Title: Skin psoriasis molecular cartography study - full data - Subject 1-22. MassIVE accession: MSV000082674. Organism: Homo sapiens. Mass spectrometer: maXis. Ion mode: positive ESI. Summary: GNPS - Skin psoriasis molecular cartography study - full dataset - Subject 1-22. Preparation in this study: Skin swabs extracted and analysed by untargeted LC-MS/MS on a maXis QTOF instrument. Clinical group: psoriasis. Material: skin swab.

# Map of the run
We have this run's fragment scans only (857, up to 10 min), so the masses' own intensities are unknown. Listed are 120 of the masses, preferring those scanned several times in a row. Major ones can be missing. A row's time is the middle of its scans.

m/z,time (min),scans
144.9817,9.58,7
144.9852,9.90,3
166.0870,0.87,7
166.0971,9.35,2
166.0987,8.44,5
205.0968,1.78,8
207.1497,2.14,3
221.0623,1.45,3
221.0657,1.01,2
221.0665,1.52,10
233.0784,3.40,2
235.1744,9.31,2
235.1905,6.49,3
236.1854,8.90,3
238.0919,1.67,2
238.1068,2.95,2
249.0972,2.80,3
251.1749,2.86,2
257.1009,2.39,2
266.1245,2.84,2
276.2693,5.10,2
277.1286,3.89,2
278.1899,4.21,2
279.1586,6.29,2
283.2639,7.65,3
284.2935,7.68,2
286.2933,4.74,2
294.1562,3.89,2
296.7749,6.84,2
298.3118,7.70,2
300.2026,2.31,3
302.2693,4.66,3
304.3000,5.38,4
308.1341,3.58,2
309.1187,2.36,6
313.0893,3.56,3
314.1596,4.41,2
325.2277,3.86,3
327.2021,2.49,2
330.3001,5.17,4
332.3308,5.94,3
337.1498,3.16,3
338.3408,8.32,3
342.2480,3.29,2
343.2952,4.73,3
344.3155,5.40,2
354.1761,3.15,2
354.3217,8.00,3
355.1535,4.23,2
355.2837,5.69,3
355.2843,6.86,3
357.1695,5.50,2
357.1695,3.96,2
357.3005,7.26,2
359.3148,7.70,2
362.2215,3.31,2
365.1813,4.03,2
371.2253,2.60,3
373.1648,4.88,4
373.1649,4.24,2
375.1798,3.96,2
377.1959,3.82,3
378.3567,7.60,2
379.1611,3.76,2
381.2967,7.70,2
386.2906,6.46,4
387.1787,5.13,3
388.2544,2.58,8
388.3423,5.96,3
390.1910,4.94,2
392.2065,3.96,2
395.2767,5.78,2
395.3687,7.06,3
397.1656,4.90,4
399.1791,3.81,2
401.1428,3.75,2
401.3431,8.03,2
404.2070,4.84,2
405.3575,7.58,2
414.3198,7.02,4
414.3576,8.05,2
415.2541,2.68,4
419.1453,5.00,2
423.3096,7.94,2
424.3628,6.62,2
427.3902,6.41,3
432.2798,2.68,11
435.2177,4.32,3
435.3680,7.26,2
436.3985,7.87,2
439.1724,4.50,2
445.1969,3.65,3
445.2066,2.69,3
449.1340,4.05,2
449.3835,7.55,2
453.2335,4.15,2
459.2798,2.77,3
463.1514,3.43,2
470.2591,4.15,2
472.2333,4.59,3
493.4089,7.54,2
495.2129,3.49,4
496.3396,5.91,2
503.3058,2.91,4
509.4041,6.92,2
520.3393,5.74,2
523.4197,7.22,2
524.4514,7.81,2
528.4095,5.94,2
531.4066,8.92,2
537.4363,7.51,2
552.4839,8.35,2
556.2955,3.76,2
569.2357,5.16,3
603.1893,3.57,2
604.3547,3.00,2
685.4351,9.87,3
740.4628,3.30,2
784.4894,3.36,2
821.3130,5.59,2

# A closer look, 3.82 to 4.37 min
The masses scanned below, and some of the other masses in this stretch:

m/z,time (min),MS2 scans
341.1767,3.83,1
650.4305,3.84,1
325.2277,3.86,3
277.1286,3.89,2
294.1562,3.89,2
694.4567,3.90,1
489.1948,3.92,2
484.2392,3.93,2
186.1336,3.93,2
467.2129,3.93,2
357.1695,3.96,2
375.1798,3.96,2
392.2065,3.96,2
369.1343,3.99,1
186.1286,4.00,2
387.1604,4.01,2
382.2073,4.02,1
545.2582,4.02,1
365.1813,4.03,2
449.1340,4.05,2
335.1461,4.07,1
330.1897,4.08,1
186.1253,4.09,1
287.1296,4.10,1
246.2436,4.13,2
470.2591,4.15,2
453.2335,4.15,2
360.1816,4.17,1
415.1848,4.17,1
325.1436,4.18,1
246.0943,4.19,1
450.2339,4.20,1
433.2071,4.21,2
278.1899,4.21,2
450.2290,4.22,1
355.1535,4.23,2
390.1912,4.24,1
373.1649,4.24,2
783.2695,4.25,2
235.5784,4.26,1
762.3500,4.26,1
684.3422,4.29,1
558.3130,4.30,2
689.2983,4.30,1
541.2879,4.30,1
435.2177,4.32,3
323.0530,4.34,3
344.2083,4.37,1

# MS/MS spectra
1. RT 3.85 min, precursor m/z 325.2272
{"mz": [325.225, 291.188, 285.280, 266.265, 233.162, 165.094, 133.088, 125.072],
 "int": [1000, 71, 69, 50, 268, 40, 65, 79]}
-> Best ion formula, uncertain: C21H29N2O+.

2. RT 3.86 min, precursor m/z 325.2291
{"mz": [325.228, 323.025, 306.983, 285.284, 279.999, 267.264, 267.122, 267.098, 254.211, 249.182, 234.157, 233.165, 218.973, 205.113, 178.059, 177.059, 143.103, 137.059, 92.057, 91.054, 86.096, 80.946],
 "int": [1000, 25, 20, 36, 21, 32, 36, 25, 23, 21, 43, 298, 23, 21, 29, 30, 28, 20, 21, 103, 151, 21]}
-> The ion is C21H29N2O+. Confidence 0.92. Likely class: Carboxylic acids and derivatives.
Peaks:
  325.228: precursor
  233.165: C14H21N2O+ (C7H8 lost)
  91.054: C7H7+
  86.096: C5H12N+

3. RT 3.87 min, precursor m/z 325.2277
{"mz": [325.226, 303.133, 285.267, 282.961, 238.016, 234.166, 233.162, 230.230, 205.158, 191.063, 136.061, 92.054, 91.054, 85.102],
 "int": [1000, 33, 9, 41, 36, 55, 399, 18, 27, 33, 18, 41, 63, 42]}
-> The ion is C21H29N2O+. This scan alone may not settle the call.

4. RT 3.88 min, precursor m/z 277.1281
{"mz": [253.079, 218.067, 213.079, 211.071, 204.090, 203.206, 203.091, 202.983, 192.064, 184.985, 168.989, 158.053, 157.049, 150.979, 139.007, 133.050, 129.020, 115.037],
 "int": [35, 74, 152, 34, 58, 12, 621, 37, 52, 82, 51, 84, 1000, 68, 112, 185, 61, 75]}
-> Tentatively Triethyl citrate, CCOC(=O)CC(O)(CC(=O)OCC)C(=O)OCC (C12H20O7, [M+H]+). Confidence 0.66. Likely class: Carboxylic acids and derivatives. This scan alone may not settle the call.
Peaks:
  203.091: C9H15O5+ (C3H6O2 lost)
  157.049: C7H9O4+
  133.050: C5H9O4+
Candidates for C12H20O7 [M+H]+, with the chance of each:
  Triethyl citrate, CCOC(=O)CC(O)(CC(=O)OCC)C(=O)OCC, p=0.66
  none of these, p=0.34

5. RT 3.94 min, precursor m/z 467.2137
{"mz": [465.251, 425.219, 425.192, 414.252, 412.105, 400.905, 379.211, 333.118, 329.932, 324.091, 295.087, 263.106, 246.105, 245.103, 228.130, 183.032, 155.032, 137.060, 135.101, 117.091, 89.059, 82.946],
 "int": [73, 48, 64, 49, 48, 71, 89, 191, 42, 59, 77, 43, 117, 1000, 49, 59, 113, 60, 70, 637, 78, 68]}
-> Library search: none. No formula scored well. Fragments with one fitting formula: 135.101 C6H15O3+, 89.059 C4H9O2+.

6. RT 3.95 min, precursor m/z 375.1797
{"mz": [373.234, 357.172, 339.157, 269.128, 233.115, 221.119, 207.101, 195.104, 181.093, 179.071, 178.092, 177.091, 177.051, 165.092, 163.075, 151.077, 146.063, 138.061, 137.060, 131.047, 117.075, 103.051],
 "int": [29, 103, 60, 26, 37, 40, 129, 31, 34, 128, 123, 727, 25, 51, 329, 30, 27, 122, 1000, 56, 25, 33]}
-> C21H26O6, seen as [M+H]+. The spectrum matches Hexahydrocurcumin, C(CC(=O)CC(O)CCc1ccc(O)c(OC)c1)c1ccc(O)c(OC)c1 (MSI level 2).
Peaks:
  339.157: C21H23O4+ (2 H2O lost)
  221.119: C13H17O3+
  207.101: C12H15O3+
  179.071: C10H11O3+
  177.091: C11H13O2+
  165.092: C10H13O2+
  163.075: C10H11O2+
  151.077: C9H11O2+ from *CCc1ccc(O)c(OC)c1
  137.060: C8H9O2+ from *Cc1ccc(O)c(OC)c1

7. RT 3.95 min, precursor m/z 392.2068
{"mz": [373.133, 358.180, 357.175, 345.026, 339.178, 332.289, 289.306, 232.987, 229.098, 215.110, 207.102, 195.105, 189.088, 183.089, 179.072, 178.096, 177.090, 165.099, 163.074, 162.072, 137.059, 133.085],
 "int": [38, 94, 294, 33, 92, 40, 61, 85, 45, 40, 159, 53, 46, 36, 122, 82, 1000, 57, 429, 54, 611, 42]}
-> Elutes with scan 6, and together they fit one molecule, C21H26O6, as [M+H]+ there and [M+NH4]+ here. Tentatively Hexahydrocurcumin, COc1cc(CCC(=O)CC(O)CCc2ccc(O)c(OC)c2)ccc1O (C21H26O6, [M+NH4]+). Confidence 0.56. Likely class: Diarylheptanoids.
Peaks:
  339.178: C18H27O6+ (C3H3N lost)
  207.102: C12H15O3+
  179.072: C13H9N+•
  177.090: C11H13O2+
  163.074: C10H11O2+
  137.059: C8H9O2+
Candidates for C21H26O6 [M+NH4]+, with the chance of each:
  Hexahydrocurcumin, COc1cc(CCC(=O)CC(O)CCc2ccc(O)c(OC)c2)ccc1O, p=0.56
  5-hydroxy-1,7-bis(3-hydroxy-4-methoxyphenyl)heptan-3-one, COc1ccc(CCC(=O)CC(O)CCc2ccc(OC)c(O)c2)cc1O, p=0.11
  COc1cc(CCC(=O)CC(O)CCc2ccc(O)c(CO)c2)ccc1O, p=0.08
  COc1ccc(CCC(O)CC(=O)CCc2ccc(O)c(OC)c2)cc1O (in silico), p=0.03
  none of these, p=0.22

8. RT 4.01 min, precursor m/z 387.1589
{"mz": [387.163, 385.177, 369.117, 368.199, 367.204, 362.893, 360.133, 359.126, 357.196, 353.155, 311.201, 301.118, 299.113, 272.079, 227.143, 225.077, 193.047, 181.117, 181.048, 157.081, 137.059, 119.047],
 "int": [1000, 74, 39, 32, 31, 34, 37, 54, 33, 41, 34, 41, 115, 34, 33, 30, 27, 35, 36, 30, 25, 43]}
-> Best ion formula, uncertain: C16H28NaO9+. This scan alone may not settle the call.

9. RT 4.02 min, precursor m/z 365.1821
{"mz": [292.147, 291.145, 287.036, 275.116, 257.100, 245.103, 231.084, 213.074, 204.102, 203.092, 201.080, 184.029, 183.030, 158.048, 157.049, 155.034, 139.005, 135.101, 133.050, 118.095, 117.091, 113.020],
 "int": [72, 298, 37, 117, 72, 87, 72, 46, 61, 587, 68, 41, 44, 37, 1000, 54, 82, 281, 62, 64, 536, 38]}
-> C16H29O9+; most likely C16H28O9 as [M+H]+. No structure assigned. Confidence 0.90.
Peaks:
  291.145: C13H23O7+ (C3H6O2 lost)
  245.103: C11H17O6+
  203.092: C9H15O5+
  183.030: C8H7O5+
  157.049: C7H9O4+
  155.034: C7H7O4+
  135.101: C6H15O3+
  133.050: C5H9O4+
  117.091: C6H13O2+
Candidates for C16H28O9 [M+H]+, with the chance of each:
  CCOCCOCCOC(=O)CC(O)(CC(=O)OCC)C(=O)OCC (in silico), p=0.19
  none of these, p=0.81

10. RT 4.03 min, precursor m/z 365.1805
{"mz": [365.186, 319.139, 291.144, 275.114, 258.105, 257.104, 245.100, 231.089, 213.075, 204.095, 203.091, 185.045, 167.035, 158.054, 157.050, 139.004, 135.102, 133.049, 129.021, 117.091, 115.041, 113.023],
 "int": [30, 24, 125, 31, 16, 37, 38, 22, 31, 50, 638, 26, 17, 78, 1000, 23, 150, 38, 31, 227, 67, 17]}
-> C16H29O9+; most likely C16H28O9 as [M+H]+. No structure assigned. Confidence 0.93. Likely class: Carboxylic acids and derivatives.
Peaks:
  291.144: C13H23O7+ (C3H6O2 lost)
  203.091: C9H15O5+
  157.050: C7H9O4+
  135.102: C6H15O3+
  117.091: C6H13O2+
Candidates for C16H28O9 [M+H]+, with the chance of each:
  CCOCCOCCOC(=O)CC(O)(CC(=O)OCC)C(=O)OCC (in silico), p=0.19
  none of these, p=0.81

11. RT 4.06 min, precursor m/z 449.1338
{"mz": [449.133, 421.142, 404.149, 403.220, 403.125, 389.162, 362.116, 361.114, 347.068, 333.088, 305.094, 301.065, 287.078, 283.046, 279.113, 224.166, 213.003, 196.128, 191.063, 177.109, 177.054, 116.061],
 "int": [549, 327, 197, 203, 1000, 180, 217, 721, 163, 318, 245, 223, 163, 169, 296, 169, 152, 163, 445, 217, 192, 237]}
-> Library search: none. No formula scored well.

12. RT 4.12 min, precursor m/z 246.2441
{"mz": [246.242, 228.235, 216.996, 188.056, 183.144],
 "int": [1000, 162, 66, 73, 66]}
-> The ion is C14H32NO2+. This scan alone may not settle the call.

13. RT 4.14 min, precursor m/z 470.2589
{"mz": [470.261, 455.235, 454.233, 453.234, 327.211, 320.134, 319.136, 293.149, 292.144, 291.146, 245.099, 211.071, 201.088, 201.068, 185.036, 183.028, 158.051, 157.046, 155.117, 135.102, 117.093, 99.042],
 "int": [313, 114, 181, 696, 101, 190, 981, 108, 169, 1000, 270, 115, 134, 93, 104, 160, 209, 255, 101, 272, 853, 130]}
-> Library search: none. No formula scored well. Neutral losses: NH3 to 453.234. Fragments with one fitting formula: 135.102 C6H15O3+.

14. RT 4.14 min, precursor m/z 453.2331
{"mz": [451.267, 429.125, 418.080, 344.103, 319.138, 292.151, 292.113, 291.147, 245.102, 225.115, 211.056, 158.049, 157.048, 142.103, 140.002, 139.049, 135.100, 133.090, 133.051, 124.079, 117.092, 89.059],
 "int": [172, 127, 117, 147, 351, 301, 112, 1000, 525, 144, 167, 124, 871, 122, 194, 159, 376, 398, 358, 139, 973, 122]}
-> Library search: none. No formula scored well. Fragments with one fitting formula: 135.100 C6H15O3+, 117.092 C6H13O2+, 89.059 C4H9O2+.

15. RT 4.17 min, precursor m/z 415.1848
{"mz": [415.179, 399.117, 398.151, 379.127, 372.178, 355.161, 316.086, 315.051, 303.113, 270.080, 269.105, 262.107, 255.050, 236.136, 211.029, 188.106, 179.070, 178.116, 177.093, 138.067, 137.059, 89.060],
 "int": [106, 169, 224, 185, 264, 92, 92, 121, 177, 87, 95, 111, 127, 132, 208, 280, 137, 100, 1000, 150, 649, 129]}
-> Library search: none. No formula scored well. Neutral losses: HNCO to 372.178. Fragments with one fitting formula: 89.060 C4H9O2+.

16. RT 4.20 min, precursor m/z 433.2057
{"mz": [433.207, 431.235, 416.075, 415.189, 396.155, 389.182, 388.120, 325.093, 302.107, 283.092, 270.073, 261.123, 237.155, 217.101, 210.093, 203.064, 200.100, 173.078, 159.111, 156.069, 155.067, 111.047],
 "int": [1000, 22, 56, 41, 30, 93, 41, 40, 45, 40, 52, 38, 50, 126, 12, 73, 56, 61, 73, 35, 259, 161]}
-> The ion is C20H33O10+. This scan alone may not settle the call.

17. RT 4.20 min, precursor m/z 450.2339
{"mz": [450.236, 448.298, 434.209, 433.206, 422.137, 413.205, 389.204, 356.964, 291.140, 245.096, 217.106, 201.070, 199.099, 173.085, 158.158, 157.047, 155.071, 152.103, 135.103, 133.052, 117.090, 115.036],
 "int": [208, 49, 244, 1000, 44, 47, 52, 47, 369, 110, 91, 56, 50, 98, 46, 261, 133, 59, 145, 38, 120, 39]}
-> Tentatively 1,4,7,14,17,20-hexaoxacyclohexacosane-8,13,21,26-tetrone, O=C1CCCCC(=O)OCCOCCOC(=O)CCCCC(=O)OCCOCCO1 (C20H32O10, [M+NH4]+). Confidence 0.68. Likely class: Carboxylic acids and derivatives. This scan alone may not settle the call.
Peaks:
  450.236: precursor
  433.206: C20H33O10+ (NH3 lost)
  245.096: C18H13O+
  217.106: C10H17O5+
  201.070: C16H9+
  155.071: C8H11O3+
  135.103: C6H15O3+
  117.090: C6H13O2+
Candidates for C20H32O10 [M+NH4]+, with the chance of each:
  1,4,7,14,17,20-hexaoxacyclohexacosane-8,13,21,26-tetrone, O=C1CCCCC(=O)OCCOCCOC(=O)CCCCC(=O)OCCOCCO1, p=0.68
  none of these, p=0.32

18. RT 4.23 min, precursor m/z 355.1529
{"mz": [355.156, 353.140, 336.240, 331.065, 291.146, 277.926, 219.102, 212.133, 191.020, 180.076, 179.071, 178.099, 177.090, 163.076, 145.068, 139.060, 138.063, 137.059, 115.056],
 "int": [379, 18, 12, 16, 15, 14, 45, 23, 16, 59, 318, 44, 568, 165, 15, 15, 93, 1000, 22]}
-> Tentatively Tetrahydrocurcumin, COc1cc(CCC(=O)CC(=O)CCc2ccc(O)c(OC)c2)ccc1O (C21H24O6, [M+H-H2O]+). Confidence 0.64.
Peaks:
  355.156: precursor
  219.102: C13H15O3+
  179.071: C10H11O3+
  177.090: C11H13O2+
  163.076: C10H11O2+
  137.059: C8H9O2+
Candidates for C21H24O6 [M+H-H2O]+, with the chance of each:
  Tetrahydrocurcumin, COc1cc(CCC(=O)CC(=O)CCc2ccc(O)c(OC)c2)ccc1O, p=0.64
  1,7-bis(3-hydroxy-4-methoxyphenyl)heptane-3,5-dione, COc1ccc(CCC(=O)CC(=O)CCc2ccc(OC)c(O)c2)cc1O, p=0.11
  COc1ccc(CCC(=O)CC(=O)CCc2ccc(O)c(OC)c2)cc1O, p=0.11
  COc1cc(CCC(=O)CC(=O)CCc2ccc(O)c(CO)c2)ccc1O, p=0.04
  none of these, p=0.10

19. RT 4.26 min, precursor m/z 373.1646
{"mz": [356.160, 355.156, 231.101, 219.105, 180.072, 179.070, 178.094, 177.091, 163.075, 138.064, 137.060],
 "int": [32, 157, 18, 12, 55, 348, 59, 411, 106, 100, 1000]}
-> Elutes with scan 18, and the two masses fit one molecule, C21H24O6, as [M+H-H2O]+ there and [M+H]+ here. Level 2: Tetrahydrocurcumin | C21H24O6 | [M+H]+ | Oc1ccc(CCC(=O)CC(=O)CCc2ccc(O)c(OC)c2)cc1OC. Class: Phenylpropanoids and polyketides > Diarylheptanoids.
Peaks:
  355.156: C21H23O5+ (H2O lost)
  231.101: C14H15O3+
  179.070: C10H11O3+ from *C(=O)CCc1ccc(O)c(OC)c1
  177.091: C11H13O2+
  163.075: C10H11O2+
  137.060: C8H9O2+ from *Cc1ccc(O)c(OC)c1

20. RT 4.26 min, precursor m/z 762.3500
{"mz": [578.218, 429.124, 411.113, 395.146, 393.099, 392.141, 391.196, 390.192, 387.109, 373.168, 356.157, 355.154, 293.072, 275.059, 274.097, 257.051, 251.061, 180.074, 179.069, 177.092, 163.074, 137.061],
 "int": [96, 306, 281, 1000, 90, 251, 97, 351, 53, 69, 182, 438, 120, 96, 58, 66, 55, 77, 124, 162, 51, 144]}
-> Appears at about the same time as scan 19, and the two masses fit one molecule, C21H24O6, as [M+H]+ there and [2M+NH4]+ here. Tentatively Tetrahydrocurcumin, COc1cc(CCC(=O)CC(=O)CCc2ccc(O)c(OC)c2)ccc1O (C21H24O6, [2M+NH4]+). Confidence 0.58. Likely class: Diarylheptanoids. This ion alone may not settle the call.
Peaks:
  390.192: C21H28NO6+
  387.109: C20H19O8+
  373.168: C14H29O11+
  355.154: C21H23O5+
  293.072: C7H17O12+
  257.051: C7H13O10+
  177.092: C11H13O2+
  163.074: C10H11O2+
  137.061: C8H9O2+

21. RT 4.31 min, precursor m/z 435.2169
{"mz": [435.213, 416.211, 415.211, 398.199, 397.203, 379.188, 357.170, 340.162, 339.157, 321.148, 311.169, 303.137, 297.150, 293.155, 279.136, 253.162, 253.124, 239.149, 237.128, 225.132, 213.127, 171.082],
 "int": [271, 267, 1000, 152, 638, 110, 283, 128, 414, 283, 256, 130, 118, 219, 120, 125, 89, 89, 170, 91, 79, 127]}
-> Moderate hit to Triamcinolone acetonide, CC1(C)OC2CC3C4CCC5=CC(=O)C=CC5(C)C4(F)C(O)CC3(C)C2(C(=O)CO)O1; C24H31FO6 as [M+H]+. The formula is firmer than the structure. The isomer CC1(C)OC2CC3C4CC=C5CC(=O)C=CC5(C)C4(F)C(O)CC3(C)C2(C(=O)CO)O1 fits about as well.
Peaks:
  415.211: C24H31O6+ (HF lost)
  379.188: C24H27O4+
  339.157: C21H23O4+
  293.155: C17H22FO3+
  253.162: C15H22FO2+
  213.127: C15H17O+
  171.082: C9H12FO2+

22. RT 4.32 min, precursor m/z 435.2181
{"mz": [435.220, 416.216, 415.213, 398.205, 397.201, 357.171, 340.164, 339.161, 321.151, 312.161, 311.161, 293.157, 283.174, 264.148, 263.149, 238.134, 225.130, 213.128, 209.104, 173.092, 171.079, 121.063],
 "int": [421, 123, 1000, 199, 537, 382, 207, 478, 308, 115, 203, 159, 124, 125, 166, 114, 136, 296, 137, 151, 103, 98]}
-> Tentatively Triamcinolone acetonide, CC1(C)OC2CC3C4CCC5=CC(=O)C=CC5(C)C4(F)C(O)CC3(C)C2(C(=O)CO)O1 (C24H31FO6, [M+H]+). Confidence 0.69. Likely class: Steroids and steroid derivatives.
Peaks:
  435.220: precursor
  415.213: C24H31O6+ (HF lost)
  357.171: C18H26FO6+ (C6H6 lost)
  321.151: C18H22FO4+
  293.157: C17H22FO3+
  263.149: C12H23O6+
  238.134: C17H18O+•
  209.104: C8H17O6+
  171.079: C12H11O+
Candidates for C24H31FO6 [M+H]+, with the chance of each:
  Triamcinolone acetonide, CC1(C)OC2CC3C4CCC5=CC(=O)C=CC5(C)C4(F)C(O)CC3(C)C2(C(=O)CO)O1, p=0.69
  none of these, p=0.31

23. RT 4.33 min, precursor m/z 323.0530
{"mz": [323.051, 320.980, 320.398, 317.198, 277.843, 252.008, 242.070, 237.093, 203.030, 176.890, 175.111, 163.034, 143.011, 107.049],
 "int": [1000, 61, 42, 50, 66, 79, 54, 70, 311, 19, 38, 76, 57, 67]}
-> Best ion formula, uncertain: C16H12NaO6+.

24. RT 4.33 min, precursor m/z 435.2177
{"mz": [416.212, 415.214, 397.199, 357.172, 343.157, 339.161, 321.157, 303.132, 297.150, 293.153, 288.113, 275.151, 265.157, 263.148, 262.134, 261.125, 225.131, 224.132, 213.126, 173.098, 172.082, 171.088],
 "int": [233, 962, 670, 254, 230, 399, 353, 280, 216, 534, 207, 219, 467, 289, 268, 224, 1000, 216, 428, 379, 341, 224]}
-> The ion is C24H32FO6+.

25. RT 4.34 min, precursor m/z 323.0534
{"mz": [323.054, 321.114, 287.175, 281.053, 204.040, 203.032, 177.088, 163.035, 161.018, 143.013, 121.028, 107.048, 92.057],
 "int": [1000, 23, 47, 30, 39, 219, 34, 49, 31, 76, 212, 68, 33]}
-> Best ion formula, uncertain: C16H12NaO6+. Confidence 0.77.
Peaks:
  323.054: precursor
  203.032: C9H8NaO4+
  121.028: C7H5O2+

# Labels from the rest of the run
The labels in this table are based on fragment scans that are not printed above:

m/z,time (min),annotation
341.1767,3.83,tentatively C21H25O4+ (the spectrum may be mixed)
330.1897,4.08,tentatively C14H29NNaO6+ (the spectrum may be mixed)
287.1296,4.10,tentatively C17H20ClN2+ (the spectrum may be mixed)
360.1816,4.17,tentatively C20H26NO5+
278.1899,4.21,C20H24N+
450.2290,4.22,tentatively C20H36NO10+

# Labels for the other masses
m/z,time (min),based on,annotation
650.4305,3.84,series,"likely an ethoxylated polymer, in a series 44.026 Da apart in neutral mass"
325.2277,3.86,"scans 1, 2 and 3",tentatively C21H29N2O+
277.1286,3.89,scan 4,"tentatively Triethyl citrate, C12H20O7 [M+H]+, usually a lab contaminant"
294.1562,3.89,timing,"probably [M+NH4]+ of the molecule that gives 277.1286 (tentatively Triethyl citrate), usually a lab contaminant"
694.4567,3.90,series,"likely an ethoxylated polymer, in a series 44.026 Da apart in neutral mass"
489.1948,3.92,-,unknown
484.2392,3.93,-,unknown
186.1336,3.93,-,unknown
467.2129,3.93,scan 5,unknown
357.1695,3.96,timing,probably [M+H-H2O]+ of the molecule that gives 375.1798 (putatively Hexahydrocurcumin)
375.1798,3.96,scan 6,"putatively Hexahydrocurcumin, C21H26O6 [M+H]+"
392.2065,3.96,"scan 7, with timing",probably [M+NH4]+ of the molecule that gives 375.1798 (putatively Hexahydrocurcumin)
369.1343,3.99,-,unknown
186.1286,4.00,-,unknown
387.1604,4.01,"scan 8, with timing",probably [M+Na]+ of the molecule that gives 365.1813 (C16H28O9)
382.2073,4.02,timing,probably [M+NH4]+ of the molecule that gives 365.1813 (C16H28O9)
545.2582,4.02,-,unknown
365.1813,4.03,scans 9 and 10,probably C16H28O9 [M+H]+
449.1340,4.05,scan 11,unknown
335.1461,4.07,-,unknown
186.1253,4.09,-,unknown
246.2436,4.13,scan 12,probably C14H32NO2+
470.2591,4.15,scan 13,unknown
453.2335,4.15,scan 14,unknown
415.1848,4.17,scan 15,unknown
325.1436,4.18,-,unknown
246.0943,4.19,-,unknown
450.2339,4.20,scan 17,"tentatively 1,4,7,14,17,20-hexaoxacyclohexacosane-8,13,21,26-tetrone, C20H32O10 [M+NH4]+, usually a lab contaminant"
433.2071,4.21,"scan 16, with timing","probably [M+H]+ of the molecule that gives 450.2339 (C20H32O10), usually a lab contaminant"
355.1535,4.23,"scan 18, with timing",probably [M+H-H2O]+ of the molecule that gives 373.1649 (putatively Tetrahydrocurcumin)
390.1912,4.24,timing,probably [M+NH4]+ of the molecule that gives 373.1649 (putatively Tetrahydrocurcumin)
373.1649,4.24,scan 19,"putatively Tetrahydrocurcumin, C21H24O6 [M+H]+"
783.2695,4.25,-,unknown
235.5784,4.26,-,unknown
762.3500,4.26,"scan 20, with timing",probably [2M+NH4]+ of the molecule that gives 373.1649 (putatively Tetrahydrocurcumin)
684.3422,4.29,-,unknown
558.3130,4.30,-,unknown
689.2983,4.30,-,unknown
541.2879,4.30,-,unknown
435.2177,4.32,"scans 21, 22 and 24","tentatively Triamcinolone acetonide or an isomer, C24H31FO6 [M+H]+"
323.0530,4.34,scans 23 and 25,tentatively C16H12NaO6+
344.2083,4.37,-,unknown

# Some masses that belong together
- At 3.89 min, 2 masses probably come from one molecule, tentatively Triethyl citrate (C12H20O7), usually a lab contaminant: 277.1286 [M+H]+ and 294.1562 [M+NH4]+.
- At 3.96 min, 3 masses probably come from one molecule, putatively Hexahydrocurcumin (C21H26O6): 375.1798 [M+H]+, 392.2065 [M+NH4]+ and 357.1695 [M+H-H2O]+.
- At 4.03 min, 3 masses probably come from one molecule, C16H28O9: 365.1813 [M+H]+, 387.1604 [M+Na]+ and 382.2073 [M+NH4]+.
- At 4.20 min, 2 masses probably come from one molecule, tentatively 1,4,7,14,17,20-hexaoxacyclohexacosane-8,13,21,26-tetrone (C20H32O10), usually a lab contaminant: 450.2339 [M+NH4]+ and 433.2071 [M+H]+.
- At 4.24 min, 4 masses probably come from one molecule, putatively Tetrahydrocurcumin (C21H24O6): 373.1649 [M+H]+, 390.1912 [M+NH4]+, 355.1535 [M+H-H2O]+ and 762.3500 [2M+NH4]+.